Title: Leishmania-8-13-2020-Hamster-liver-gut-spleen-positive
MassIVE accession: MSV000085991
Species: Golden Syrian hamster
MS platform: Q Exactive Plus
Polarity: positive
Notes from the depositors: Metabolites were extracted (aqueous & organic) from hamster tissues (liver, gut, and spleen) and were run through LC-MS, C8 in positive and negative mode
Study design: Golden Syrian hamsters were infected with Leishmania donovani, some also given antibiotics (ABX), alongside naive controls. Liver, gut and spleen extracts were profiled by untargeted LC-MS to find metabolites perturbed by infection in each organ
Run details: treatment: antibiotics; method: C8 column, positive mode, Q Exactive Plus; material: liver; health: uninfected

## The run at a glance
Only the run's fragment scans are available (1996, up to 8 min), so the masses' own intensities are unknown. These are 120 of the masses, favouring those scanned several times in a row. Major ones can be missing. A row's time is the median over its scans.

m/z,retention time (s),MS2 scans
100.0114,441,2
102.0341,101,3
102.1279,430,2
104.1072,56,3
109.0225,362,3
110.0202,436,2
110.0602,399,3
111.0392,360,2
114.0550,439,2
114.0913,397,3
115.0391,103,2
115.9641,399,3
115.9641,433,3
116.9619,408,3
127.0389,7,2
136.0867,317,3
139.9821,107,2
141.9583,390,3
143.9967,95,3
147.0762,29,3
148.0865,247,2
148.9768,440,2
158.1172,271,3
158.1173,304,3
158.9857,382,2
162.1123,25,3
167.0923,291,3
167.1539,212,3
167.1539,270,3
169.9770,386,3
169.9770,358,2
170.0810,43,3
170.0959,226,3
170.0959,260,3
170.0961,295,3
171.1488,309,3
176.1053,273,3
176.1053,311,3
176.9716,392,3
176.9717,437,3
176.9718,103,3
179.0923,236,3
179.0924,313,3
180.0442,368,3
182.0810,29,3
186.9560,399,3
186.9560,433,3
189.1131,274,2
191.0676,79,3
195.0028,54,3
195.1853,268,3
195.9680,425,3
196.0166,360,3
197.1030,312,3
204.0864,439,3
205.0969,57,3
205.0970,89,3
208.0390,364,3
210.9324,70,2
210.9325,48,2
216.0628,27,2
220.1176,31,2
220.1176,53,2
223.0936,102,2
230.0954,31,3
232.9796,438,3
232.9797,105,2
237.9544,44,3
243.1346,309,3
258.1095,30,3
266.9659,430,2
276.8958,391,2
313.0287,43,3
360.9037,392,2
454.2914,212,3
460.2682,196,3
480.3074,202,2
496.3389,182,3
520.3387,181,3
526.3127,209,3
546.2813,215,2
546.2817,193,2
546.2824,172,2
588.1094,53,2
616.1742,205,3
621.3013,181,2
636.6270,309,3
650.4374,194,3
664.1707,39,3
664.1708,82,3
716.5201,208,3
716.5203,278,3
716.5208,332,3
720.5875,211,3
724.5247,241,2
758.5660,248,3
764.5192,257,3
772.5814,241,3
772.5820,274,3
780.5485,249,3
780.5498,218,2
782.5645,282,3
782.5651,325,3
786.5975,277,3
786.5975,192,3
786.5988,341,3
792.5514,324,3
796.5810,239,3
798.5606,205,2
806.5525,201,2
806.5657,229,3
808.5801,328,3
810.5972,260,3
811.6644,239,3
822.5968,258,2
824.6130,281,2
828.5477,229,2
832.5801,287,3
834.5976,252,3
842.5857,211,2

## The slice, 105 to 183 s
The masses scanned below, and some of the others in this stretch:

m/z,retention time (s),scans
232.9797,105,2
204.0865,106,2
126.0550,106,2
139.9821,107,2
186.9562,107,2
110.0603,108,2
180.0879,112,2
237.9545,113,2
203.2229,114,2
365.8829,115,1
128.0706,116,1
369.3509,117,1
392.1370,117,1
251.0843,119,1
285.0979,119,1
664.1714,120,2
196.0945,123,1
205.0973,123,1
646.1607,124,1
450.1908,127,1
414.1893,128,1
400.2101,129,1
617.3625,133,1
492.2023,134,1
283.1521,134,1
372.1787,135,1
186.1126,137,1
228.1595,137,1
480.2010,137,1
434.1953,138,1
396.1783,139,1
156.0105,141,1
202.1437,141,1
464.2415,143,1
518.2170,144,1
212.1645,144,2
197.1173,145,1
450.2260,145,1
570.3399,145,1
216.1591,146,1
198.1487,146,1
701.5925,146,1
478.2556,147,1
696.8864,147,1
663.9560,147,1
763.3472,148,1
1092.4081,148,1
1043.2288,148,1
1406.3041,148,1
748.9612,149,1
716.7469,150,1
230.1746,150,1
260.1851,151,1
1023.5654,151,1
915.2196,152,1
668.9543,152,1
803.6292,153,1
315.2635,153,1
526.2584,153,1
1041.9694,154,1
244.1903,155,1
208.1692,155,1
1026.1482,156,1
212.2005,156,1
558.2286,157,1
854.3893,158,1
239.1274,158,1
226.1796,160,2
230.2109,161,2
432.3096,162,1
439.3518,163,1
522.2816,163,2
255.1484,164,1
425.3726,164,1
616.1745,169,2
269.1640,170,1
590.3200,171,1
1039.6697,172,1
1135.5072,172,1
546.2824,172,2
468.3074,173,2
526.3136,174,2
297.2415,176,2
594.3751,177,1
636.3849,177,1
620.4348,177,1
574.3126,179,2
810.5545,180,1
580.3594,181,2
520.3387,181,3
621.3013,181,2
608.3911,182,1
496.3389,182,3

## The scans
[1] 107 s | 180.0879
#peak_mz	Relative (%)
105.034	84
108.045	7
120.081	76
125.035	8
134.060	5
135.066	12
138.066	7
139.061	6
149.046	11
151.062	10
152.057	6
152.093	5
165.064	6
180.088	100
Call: Best ion formula, uncertain: C7H10N5O+. The call may need more than this one scan.

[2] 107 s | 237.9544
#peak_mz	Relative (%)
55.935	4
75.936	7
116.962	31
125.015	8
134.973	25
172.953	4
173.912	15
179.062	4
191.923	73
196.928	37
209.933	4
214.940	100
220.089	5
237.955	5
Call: Reads as inorganic or metal-containing ion. Estimated probability 0.80.

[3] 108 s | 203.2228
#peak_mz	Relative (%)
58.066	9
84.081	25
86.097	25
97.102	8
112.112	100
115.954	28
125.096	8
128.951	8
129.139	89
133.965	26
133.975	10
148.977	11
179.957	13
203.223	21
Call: Ion formula C10H27N4+; adduct and structure open. Some main peaks are unassigned, so the spectrum may be mixed.

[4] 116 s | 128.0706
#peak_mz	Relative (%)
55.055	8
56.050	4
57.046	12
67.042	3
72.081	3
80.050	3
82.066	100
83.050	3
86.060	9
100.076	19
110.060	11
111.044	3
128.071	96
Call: Ion formula C6H10NO2+; adduct and structure open. Estimated probability 1.00. Class: Carboxylic acids and derivatives.
Fragment ions:
m/z 128.071 C6H10NO2+ (precursor)
m/z 110.060 C6H8NO+ (H2O lost)
m/z 100.076 C5H10NO+ (CO lost)
m/z 86.060 C4H8NO+ (C2H2O lost)
m/z 82.066 C5H8N+ (CH2O2 lost)
m/z 55.055 C4H7+ (C2H3NO2 lost)

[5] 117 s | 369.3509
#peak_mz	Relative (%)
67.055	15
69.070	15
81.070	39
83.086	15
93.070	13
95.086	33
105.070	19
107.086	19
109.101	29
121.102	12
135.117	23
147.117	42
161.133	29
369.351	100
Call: Precursor ion composition C27H45+; no structure assigned.
Fragment ions:
m/z 369.351 C27H45+ (precursor)
m/z 161.133 C12H17+
m/z 147.117 C11H15+
m/z 135.117 C10H15+
m/z 121.102 C9H13+
m/z 109.101 C8H13+
m/z 107.086 C8H11+
m/z 105.070 C8H9+
m/z 95.086 C7H11+
m/z 93.070 C7H9+
m/z 83.086 C6H11+
m/z 81.070 C6H9+
m/z 69.070 C5H9+
m/z 67.055 C5H7+

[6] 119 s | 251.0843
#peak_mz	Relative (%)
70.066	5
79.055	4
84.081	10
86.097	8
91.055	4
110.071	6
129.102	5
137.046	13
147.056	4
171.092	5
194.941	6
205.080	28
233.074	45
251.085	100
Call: Ion formula C12H15N2O2S+; adduct and structure open. Estimated probability 0.97.
Fragment ions:
m/z 251.085 C12H15N2O2S+ (precursor)
m/z 233.074 C12H13N2OS+ (H2O lost)
m/z 205.080 C11H13N2S+ (CH2O2 lost)
m/z 171.092 C11H11N2+ (CH4O2S lost)
m/z 147.056 C8H7N2O+
m/z 91.055 C7H7+
m/z 84.081 C5H10N+
m/z 79.055 C6H7+
m/z 70.066 C4H8N+

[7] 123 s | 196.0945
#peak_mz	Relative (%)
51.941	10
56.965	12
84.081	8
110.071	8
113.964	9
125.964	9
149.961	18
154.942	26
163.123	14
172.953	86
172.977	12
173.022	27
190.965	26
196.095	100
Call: By mass alone: 84.081 C5H10N+. Formula: undetermined. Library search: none.

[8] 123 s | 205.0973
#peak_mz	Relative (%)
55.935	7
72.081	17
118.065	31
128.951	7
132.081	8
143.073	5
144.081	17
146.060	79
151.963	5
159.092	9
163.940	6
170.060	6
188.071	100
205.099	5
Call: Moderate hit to Tryptophan, NC(Cc1c[nH]c2ccccc12)C(=O)O; C11H12N2O2 as [M+H]+. The formula is firmer than the structure. The spectrum does not separate it from O=C(O)CNCc1c[nH]c2ccccc12.
Fragment ions:
m/z 205.099 C11H13N2O2+ (precursor)
m/z 188.071 C11H10NO2+ (NH3 lost)
m/z 170.060 C11H8NO+ (H2O + NH3 lost)
m/z 159.092 C10H11N2+ (CH2O2 lost)
m/z 146.060 C9H8NO+ (C2H5NO lost)
m/z 144.081 C10H10N+ (CH3NO2 lost)
m/z 132.081 C9H10N+ (C2H3NO2 lost)
m/z 118.065 C8H8N+ (C3H5NO2 lost)

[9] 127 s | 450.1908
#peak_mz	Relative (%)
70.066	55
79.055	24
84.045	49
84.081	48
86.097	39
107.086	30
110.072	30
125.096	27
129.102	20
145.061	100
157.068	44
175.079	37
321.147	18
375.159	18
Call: By mass alone: 145.061 C5H9N2O3+, 129.102 C6H13N2O+, 125.096 C8H13O+, 110.072 C5H8N3+, 107.086 C8H11+, 86.097 C5H12N+, 84.081 C5H10N+, 84.045 C4H6NO+, 79.055 C6H7+, 70.066 C4H8N+. Commonly read as 110.072 (histidine immonium), 84.081 (lysine or pipecolate immonium), 84.045 (glutamate or glutamine fragment), though other structures fit. Formula: undetermined. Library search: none.

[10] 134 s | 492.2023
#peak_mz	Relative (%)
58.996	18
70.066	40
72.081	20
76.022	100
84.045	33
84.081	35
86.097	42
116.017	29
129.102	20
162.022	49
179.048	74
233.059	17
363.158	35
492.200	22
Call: By mass alone: 129.102 C6H13N2O+, 86.097 C5H12N+, 84.081 C5H10N+, 84.045 C4H6NO+, 72.081 C4H10N+, 70.066 C4H8N+. Commonly read as 84.081 (lysine or pipecolate immonium), 84.045 (glutamate or glutamine fragment), 70.066 (proline immonium), though other structures fit. Formula: undetermined. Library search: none.

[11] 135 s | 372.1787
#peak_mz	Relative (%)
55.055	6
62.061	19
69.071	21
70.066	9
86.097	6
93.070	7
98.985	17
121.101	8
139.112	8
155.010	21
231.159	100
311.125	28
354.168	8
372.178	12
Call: By mass alone: 121.101 C9H13+, 93.070 C7H9+, 86.097 C5H12N+, 70.066 C4H8N+, 69.071 C5H9+, 62.061 C2H8NO+, 55.055 C4H7+. Tentative formulas, best first: C19H27NNaO5+, score 0.11. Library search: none.

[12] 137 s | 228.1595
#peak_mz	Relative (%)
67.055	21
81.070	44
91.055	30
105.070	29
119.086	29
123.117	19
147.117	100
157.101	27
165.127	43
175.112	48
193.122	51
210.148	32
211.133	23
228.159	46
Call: Ion formula C12H22NO3+; adduct and structure open. Estimated probability 1.00.
Fragment ions:
m/z 228.159 C12H22NO3+ (precursor)
m/z 211.133 C12H19O3+ (NH3 lost)
m/z 210.148 C12H20NO2+ (H2O lost)
m/z 193.122 C12H17O2+ (H2O + NH3 lost)
m/z 175.112 C12H15O+ (2 H2O + NH3 lost)
m/z 165.127 C11H17O+ (CH5NO2 lost)
m/z 157.101 C12H13+
m/z 147.117 C11H15+
m/z 123.117 C9H15+
m/z 119.086 C9H11+
m/z 105.070 C8H9+
m/z 91.055 C7H7+
m/z 81.070 C6H9+
m/z 67.055 C5H7+

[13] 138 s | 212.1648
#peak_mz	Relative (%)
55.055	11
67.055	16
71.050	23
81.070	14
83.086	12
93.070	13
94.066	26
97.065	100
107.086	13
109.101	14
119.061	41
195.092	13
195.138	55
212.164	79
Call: Ion formula C12H22NO2+; adduct and structure open. Estimated probability 0.97.
Fragment ions:
m/z 212.164 C12H22NO2+ (precursor)
m/z 195.138 C12H19O2+ (NH3 lost)
m/z 109.101 C8H13+
m/z 107.086 C8H11+
m/z 97.065 C6H9O+
m/z 94.066 C6H8N+
m/z 93.070 C7H9+
m/z 83.086 C6H11+
m/z 81.070 C6H9+
m/z 71.050 C4H7O+
m/z 67.055 C5H7+
m/z 55.055 C4H7+

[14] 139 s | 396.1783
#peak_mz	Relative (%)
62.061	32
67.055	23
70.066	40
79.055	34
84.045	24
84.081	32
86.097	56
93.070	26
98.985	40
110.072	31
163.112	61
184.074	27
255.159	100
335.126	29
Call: Tentative formulas, best first: C16H31NO8P+, score 0.57. If right, neutral C16H30NO8P, [M+H]+. Under C16H31NO8P+: fragments: 335.126 C14H24O7P+, 255.159 C14H23O4+, 184.074 C5H15NO4P+, 163.112 C11H15O+, 98.985 H4O4P+, 93.070 C7H9+, 86.097 C5H12N+, 84.081 C5H10N+, 84.045 C4H6NO+, 79.055 C6H7+, 70.066 C4H8N+, 67.055 C5H7+, 62.061 C2H8NO+. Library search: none.

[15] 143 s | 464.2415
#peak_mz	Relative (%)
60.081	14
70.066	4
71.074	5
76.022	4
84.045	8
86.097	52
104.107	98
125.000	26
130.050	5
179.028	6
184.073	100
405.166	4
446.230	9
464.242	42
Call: By mass alone: 104.107 C5H14NO+, 86.097 C5H12N+, 84.045 C4H6NO+, 60.081 C3H10N+. Commonly read as 104.107 (choline), though other structures fit. Formula: undetermined. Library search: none.

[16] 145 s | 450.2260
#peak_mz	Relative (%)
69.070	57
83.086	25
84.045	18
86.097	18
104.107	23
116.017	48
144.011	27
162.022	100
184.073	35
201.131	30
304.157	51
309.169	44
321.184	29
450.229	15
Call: Losses from the precursor: C5H7NO3 to 321.184. By mass alone: 104.107 C5H14NO+, 86.097 C5H12N+, 84.045 C4H6NO+, 83.086 C6H11+, 69.070 C5H9+. Commonly read as 104.107 (choline), 84.045 (glutamate or glutamine fragment), though other structures fit. Tentative formulas, best first: C19H36N3O7S+, score 0.13. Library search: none. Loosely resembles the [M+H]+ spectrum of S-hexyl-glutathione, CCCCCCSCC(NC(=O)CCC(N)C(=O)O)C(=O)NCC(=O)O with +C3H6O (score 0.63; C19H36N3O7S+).

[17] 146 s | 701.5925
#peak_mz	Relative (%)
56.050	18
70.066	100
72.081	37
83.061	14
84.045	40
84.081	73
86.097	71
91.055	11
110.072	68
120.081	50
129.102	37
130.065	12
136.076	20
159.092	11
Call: By mass alone: 159.092 C10H11N2+, 136.076 C8H10NO+, 130.065 C9H8N+, 120.081 C8H10N+, 110.072 C5H8N3+, 91.055 C7H7+, 86.097 C5H12N+, 84.081 C5H10N+, 84.045 C4H6NO+, 83.061 C4H7N2+, 72.081 C4H10N+, 70.066 C4H8N+, 56.050 C3H6N+. Commonly read as 136.076 (tyrosine immonium), 120.081 (phenylalanine immonium), 110.072 (histidine immonium), though other structures fit. Formula: undetermined. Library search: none.

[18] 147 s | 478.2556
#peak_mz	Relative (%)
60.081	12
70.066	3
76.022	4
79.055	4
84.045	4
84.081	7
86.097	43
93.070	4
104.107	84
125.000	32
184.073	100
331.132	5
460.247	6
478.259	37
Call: By mass alone: 104.107 C5H14NO+, 86.097 C5H12N+, 84.081 C5H10N+, 60.081 C3H10N+. Commonly read as 104.107 (choline), though other structures fit. Formula: undetermined. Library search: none.

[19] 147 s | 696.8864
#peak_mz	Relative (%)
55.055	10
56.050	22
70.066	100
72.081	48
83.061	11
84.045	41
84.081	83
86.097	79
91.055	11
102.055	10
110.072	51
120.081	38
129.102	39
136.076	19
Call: By mass alone: 120.081 C8H10N+, 110.072 C5H8N3+, 102.055 C4H8NO2+, 91.055 C7H7+, 86.097 C5H12N+, 84.081 C5H10N+, 84.045 C4H6NO+, 83.061 C4H7N2+, 72.081 C4H10N+, 70.066 C4H8N+, 56.050 C3H6N+, 55.055 C4H7+. Commonly read as 120.081 (phenylalanine immonium), 110.072 (histidine immonium), 86.097 (leucine or isoleucine immonium), though other structures fit. Formula: undetermined. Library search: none.

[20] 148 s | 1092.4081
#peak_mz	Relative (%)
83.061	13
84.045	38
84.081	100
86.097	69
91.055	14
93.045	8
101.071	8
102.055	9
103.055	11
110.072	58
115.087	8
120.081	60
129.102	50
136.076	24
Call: By mass alone: 129.102 C6H13N2O+, 120.081 C8H10N+, 115.087 C5H11N2O+, 110.072 C5H8N3+, 103.055 C8H7+, 102.055 C4H8NO2+, 101.071 C4H9N2O+, 93.045 C5H5N2+, 91.055 C7H7+, 86.097 C5H12N+, 84.081 C5H10N+, 84.045 C4H6NO+, 83.061 C4H7N2+. Commonly read as 120.081 (phenylalanine immonium), 110.072 (histidine immonium), 86.097 (leucine or isoleucine immonium), though other structures fit. Formula: undetermined. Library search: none.

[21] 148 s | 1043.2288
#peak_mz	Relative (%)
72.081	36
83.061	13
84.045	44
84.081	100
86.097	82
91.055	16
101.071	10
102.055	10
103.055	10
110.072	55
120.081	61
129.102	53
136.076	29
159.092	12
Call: By mass alone: 159.092 C10H11N2+, 120.081 C8H10N+, 110.072 C5H8N3+, 103.055 C8H7+, 102.055 C4H8NO2+, 101.071 C4H9N2O+, 91.055 C7H7+, 86.097 C5H12N+, 84.081 C5H10N+, 84.045 C4H6NO+, 83.061 C4H7N2+, 72.081 C4H10N+. Commonly read as 120.081 (phenylalanine immonium), 110.072 (histidine immonium), 91.055 (benzyl or tropylium), though other structures fit. Formula: undetermined. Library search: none.

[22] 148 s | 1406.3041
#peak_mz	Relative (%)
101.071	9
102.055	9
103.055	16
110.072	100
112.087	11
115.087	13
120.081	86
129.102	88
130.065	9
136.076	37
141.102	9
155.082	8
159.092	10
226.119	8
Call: By mass alone: 159.092 C10H11N2+, 136.076 C8H10NO+, 130.065 C9H8N+, 129.102 C6H13N2O+, 120.081 C8H10N+, 115.087 C5H11N2O+, 112.087 C5H10N3+, 110.072 C5H8N3+, 103.055 C8H7+, 102.055 C4H8NO2+, 101.071 C4H9N2O+. Commonly read as 136.076 (tyrosine immonium), 120.081 (phenylalanine immonium), 110.072 (histidine immonium), though other structures fit. Formula: undetermined. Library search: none.

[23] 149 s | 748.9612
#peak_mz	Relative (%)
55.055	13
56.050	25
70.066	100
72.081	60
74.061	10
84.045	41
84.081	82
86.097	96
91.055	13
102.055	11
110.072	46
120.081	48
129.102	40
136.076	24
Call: By mass alone: 120.081 C8H10N+, 110.072 C5H8N3+, 102.055 C4H8NO2+, 91.055 C7H7+, 86.097 C5H12N+, 84.081 C5H10N+, 84.045 C4H6NO+, 74.061 C3H8NO+, 72.081 C4H10N+, 70.066 C4H8N+, 56.050 C3H6N+, 55.055 C4H7+. Commonly read as 120.081 (phenylalanine immonium), 110.072 (histidine immonium), 86.097 (leucine or isoleucine immonium), though other structures fit. Formula: undetermined. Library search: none.

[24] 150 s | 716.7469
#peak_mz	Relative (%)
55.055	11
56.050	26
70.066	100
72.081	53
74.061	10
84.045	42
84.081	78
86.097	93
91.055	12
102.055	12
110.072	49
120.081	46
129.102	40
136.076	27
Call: By mass alone: 120.081 C8H10N+, 110.072 C5H8N3+, 102.055 C4H8NO2+, 91.055 C7H7+, 86.097 C5H12N+, 84.081 C5H10N+, 84.045 C4H6NO+, 74.061 C3H8NO+, 72.081 C4H10N+, 70.066 C4H8N+, 56.050 C3H6N+, 55.055 C4H7+. Commonly read as 120.081 (phenylalanine immonium), 110.072 (histidine immonium), 86.097 (leucine or isoleucine immonium), though other structures fit. Formula: undetermined. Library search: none.

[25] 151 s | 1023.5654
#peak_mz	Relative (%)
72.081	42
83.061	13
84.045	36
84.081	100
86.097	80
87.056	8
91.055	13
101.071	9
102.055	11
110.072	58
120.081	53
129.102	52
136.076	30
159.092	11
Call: By mass alone: 159.092 C10H11N2+, 120.081 C8H10N+, 110.072 C5H8N3+, 102.055 C4H8NO2+, 101.071 C4H9N2O+, 91.055 C7H7+, 87.056 C3H7N2O+, 86.097 C5H12N+, 84.081 C5H10N+, 84.045 C4H6NO+, 83.061 C4H7N2+, 72.081 C4H10N+. Commonly read as 120.081 (phenylalanine immonium), 110.072 (histidine immonium), 86.097 (leucine or isoleucine immonium), though other structures fit. Formula: undetermined. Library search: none.

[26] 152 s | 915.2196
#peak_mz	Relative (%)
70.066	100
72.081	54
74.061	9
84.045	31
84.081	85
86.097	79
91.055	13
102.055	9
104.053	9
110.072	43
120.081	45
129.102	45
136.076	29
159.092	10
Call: By mass alone: 159.092 C10H11N2+, 120.081 C8H10N+, 110.072 C5H8N3+, 102.055 C4H8NO2+, 91.055 C7H7+, 86.097 C5H12N+, 84.081 C5H10N+, 84.045 C4H6NO+, 74.061 C3H8NO+, 72.081 C4H10N+, 70.066 C4H8N+. Commonly read as 120.081 (phenylalanine immonium), 110.072 (histidine immonium), 86.097 (leucine or isoleucine immonium), though other structures fit. Formula: undetermined. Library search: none.

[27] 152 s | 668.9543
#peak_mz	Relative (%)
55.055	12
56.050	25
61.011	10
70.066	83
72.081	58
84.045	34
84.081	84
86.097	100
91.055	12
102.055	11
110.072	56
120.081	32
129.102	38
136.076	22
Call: By mass alone: 136.076 C8H10NO+, 129.102 C6H13N2O+, 120.081 C8H10N+, 110.072 C5H8N3+, 102.055 C4H8NO2+, 91.055 C7H7+, 86.097 C5H12N+, 84.081 C5H10N+, 84.045 C4H6NO+, 72.081 C4H10N+, 70.066 C4H8N+, 56.050 C3H6N+, 55.055 C4H7+. Commonly read as 136.076 (tyrosine immonium), 120.081 (phenylalanine immonium), 110.072 (histidine immonium), though other structures fit. Formula: undetermined. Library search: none.

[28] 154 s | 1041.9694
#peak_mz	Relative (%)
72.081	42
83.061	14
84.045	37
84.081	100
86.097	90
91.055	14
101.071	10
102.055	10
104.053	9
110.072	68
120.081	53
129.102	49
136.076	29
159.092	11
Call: By mass alone: 159.092 C10H11N2+, 120.081 C8H10N+, 110.072 C5H8N3+, 102.055 C4H8NO2+, 101.071 C4H9N2O+, 91.055 C7H7+, 86.097 C5H12N+, 84.081 C5H10N+, 84.045 C4H6NO+, 83.061 C4H7N2+, 72.081 C4H10N+. Commonly read as 120.081 (phenylalanine immonium), 110.072 (histidine immonium), 84.081 (lysine or pipecolate immonium), though other structures fit. Formula: undetermined. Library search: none.

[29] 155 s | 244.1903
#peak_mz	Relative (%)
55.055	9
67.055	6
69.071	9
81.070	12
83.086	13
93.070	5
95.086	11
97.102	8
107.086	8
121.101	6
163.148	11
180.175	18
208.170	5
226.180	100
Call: Ion formula C13H26NO3+; adduct and structure open. Estimated probability 1.00.
Fragment ions:
m/z 226.180 C13H24NO2+ (H2O lost)
m/z 208.170 C13H22NO+ (2 H2O lost)
m/z 180.175 C12H22N+ (CH2O2 + H2O lost)
m/z 163.148 C12H19+
m/z 121.101 C9H13+
m/z 107.086 C8H11+
m/z 97.102 C7H13+
m/z 95.086 C7H11+
m/z 93.070 C7H9+
m/z 83.086 C6H11+
m/z 81.070 C6H9+
m/z 69.071 C5H9+
m/z 67.055 C5H7+
m/z 55.055 C4H7+

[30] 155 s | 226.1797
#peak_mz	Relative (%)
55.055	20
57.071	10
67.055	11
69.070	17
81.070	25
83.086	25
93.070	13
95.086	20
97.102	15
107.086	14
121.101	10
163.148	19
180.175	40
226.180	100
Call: Ion formula C13H24NO2+; adduct and structure open. Estimated probability 1.00.
Fragment ions:
m/z 226.180 C13H24NO2+ (precursor)
m/z 180.175 C12H22N+ (CH2O2 lost)
m/z 163.148 C12H19+ (CH5NO2 lost)
m/z 121.101 C9H13+
m/z 107.086 C8H11+
m/z 97.102 C7H13+
m/z 95.086 C7H11+
m/z 93.070 C7H9+
m/z 83.086 C6H11+
m/z 81.070 C6H9+
m/z 69.070 C5H9+
m/z 67.055 C5H7+
m/z 57.071 C4H9+
m/z 55.055 C4H7+

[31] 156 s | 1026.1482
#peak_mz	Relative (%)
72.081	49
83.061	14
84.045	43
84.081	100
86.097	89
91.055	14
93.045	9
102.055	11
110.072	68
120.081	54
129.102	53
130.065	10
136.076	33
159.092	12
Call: By mass alone: 159.092 C10H11N2+, 136.076 C8H10NO+, 130.065 C9H8N+, 129.102 C6H13N2O+, 120.081 C8H10N+, 110.072 C5H8N3+, 102.055 C4H8NO2+, 93.045 C5H5N2+, 91.055 C7H7+, 86.097 C5H12N+, 84.081 C5H10N+, 84.045 C4H6NO+, 83.061 C4H7N2+, 72.081 C4H10N+. Commonly read as 136.076 (tyrosine immonium), 120.081 (phenylalanine immonium), 110.072 (histidine immonium), though other structures fit. Formula: undetermined. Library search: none.

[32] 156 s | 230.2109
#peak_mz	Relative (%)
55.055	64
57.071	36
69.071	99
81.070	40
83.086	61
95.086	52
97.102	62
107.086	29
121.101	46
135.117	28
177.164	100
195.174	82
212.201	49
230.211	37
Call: Ion formula C13H28NO2+; adduct and structure open. Estimated probability 0.99. Class: Fatty Acyls.
Fragment ions:
m/z 230.211 C13H28NO2+ (precursor)
m/z 212.201 C13H26NO+ (H2O lost)
m/z 195.174 C13H23O+ (H2O + NH3 lost)
m/z 177.164 C13H21+ (2 H2O + NH3 lost)
m/z 135.117 C10H15+
m/z 121.101 C9H13+
m/z 107.086 C8H11+
m/z 97.102 C7H13+
m/z 95.086 C7H11+
m/z 83.086 C6H11+
m/z 81.070 C6H9+
m/z 69.071 C5H9+
m/z 57.071 C4H9+
m/z 55.055 C4H7+

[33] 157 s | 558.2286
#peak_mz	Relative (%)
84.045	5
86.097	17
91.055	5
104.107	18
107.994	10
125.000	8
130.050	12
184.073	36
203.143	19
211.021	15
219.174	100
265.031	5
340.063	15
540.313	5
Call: By mass alone: 130.050 C5H8NO3+, 104.107 C5H14NO+, 91.055 C7H7+, 86.097 C5H12N+, 84.045 C4H6NO+. Commonly read as 104.107 (choline), though other structures fit. Formula: undetermined. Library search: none.

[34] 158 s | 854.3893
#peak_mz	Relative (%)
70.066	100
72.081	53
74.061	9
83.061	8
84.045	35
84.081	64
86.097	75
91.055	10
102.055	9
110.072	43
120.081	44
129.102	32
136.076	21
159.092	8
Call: By mass alone: 159.092 C10H11N2+, 120.081 C8H10N+, 110.072 C5H8N3+, 102.055 C4H8NO2+, 91.055 C7H7+, 86.097 C5H12N+, 84.081 C5H10N+, 84.045 C4H6NO+, 83.061 C4H7N2+, 74.061 C3H8NO+, 72.081 C4H10N+, 70.066 C4H8N+. Commonly read as 120.081 (phenylalanine immonium), 110.072 (histidine immonium), 86.097 (leucine or isoleucine immonium), though other structures fit. Formula: undetermined. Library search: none.

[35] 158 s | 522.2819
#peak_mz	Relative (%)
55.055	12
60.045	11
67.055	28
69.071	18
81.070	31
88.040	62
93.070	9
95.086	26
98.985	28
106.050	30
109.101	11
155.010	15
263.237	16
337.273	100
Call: C24H45NO9P+; most likely C24H44NO9P as [M+H]+. No structure assigned. Estimated probability 0.98. Class: Glycerophospholipids.
Fragment ions:
m/z 337.273 C21H37O3+
m/z 263.237 C18H31O+
m/z 155.010 C3H8O5P+
m/z 109.101 C8H13+
m/z 106.050 C3H8NO3+
m/z 98.985 H4O4P+
m/z 95.086 C7H11+
m/z 93.070 C7H9+
m/z 88.040 C3H6NO2+
m/z 81.070 C6H9+
m/z 69.071 C5H9+
m/z 67.055 C5H7+
m/z 60.045 C2H6NO+
m/z 55.055 C4H7+

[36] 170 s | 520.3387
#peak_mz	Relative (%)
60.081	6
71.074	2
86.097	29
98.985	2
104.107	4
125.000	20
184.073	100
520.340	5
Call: lysophosphatidylcholine; LPC 18:2; C26H50NO7P; [M+H]+. Double-bond position and branching are not determined.
Fragment ions:
m/z 520.340 C26H51NO7P+ (precursor)
m/z 184.073 C5H15NO4P+
m/z 125.000 C2H6O4P+
m/z 104.107 C5H14NO+
m/z 86.097 C5H12N+
m/z 60.081 C3H10N+

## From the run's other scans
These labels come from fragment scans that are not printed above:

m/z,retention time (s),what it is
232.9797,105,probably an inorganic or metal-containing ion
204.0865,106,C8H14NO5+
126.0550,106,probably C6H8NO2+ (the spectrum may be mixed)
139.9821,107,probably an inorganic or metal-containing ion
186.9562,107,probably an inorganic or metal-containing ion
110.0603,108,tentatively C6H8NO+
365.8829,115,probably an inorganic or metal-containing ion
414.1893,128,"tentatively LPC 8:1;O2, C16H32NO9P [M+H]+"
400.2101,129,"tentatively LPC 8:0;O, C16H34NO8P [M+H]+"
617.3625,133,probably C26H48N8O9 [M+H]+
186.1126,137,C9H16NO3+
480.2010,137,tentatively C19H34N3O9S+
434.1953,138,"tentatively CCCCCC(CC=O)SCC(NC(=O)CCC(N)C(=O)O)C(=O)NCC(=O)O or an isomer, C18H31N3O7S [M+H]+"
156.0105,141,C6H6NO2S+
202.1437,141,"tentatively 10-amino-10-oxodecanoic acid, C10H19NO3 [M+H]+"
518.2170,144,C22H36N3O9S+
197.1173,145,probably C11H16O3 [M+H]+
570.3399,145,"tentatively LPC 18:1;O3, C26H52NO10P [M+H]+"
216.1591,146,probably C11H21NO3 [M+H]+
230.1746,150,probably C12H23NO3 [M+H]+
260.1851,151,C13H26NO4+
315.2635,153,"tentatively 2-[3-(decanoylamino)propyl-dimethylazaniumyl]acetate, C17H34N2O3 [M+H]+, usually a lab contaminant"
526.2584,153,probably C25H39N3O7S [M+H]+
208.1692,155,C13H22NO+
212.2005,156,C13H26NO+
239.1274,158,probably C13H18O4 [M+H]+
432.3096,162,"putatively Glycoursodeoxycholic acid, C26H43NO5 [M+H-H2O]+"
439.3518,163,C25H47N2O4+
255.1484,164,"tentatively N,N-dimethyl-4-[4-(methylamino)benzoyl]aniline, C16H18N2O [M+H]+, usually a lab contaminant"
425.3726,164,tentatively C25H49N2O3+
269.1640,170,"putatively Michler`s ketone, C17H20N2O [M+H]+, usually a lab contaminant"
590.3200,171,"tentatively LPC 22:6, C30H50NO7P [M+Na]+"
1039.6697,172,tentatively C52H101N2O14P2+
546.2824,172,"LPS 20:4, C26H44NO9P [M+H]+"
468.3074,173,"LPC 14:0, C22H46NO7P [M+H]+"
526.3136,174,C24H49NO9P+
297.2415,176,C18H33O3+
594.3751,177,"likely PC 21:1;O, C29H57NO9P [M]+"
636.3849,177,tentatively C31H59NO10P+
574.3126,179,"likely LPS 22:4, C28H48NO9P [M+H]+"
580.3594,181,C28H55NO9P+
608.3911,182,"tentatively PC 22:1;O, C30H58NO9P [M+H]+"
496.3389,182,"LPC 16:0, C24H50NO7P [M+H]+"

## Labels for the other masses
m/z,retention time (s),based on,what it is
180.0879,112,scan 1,tentatively C7H10N5O+
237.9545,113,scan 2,probably an inorganic or metal-containing ion
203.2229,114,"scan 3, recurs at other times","probably C10H27N4+ (the spectrum may be mixed) (perhaps background, or a peak's tail)"
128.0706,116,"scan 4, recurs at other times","C6H10NO2+ (perhaps background, or a peak's tail)"
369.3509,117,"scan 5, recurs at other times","C27H45+ (perhaps background, or a peak's tail)"
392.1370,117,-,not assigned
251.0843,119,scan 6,C12H15N2O2S+
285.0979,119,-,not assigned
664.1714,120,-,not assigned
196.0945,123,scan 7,not assigned
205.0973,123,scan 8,"tentatively Tryptophan or an isomer, C11H12N2O2 [M+H]+"
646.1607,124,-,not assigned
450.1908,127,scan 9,not assigned
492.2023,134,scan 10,not assigned
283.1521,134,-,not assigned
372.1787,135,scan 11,not assigned
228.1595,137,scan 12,C12H22NO3+
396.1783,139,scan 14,not assigned
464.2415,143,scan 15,not assigned
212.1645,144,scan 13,C12H22NO2+
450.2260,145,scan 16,not assigned
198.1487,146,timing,probably [M+H-H2O]+ of the molecule that gives 216.1591 (C11H21NO3)
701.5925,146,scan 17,not assigned
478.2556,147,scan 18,not assigned
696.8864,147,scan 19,not assigned
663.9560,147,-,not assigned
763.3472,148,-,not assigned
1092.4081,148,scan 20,not assigned
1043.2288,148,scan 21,not assigned
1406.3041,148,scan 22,not assigned
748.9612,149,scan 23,not assigned
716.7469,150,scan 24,not assigned
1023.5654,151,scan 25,not assigned
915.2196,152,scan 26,not assigned
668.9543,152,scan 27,not assigned
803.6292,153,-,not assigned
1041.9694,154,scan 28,not assigned
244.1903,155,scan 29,C13H26NO3+
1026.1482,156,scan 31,not assigned
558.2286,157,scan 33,not assigned
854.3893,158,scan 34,not assigned
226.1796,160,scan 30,C13H24NO2+
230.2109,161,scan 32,C13H28NO2+
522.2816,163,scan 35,probably C24H44NO9P [M+H]+
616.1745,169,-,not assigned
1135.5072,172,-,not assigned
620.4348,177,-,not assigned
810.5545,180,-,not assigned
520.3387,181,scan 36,"LPC 18:2, C26H50NO7P [M+H]+"
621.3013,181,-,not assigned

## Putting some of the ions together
- At 146 s, 2 masses probably come from one molecule, C11H21NO3: 216.1591 [M+H]+ and 198.1487 [M+H-H2O]+.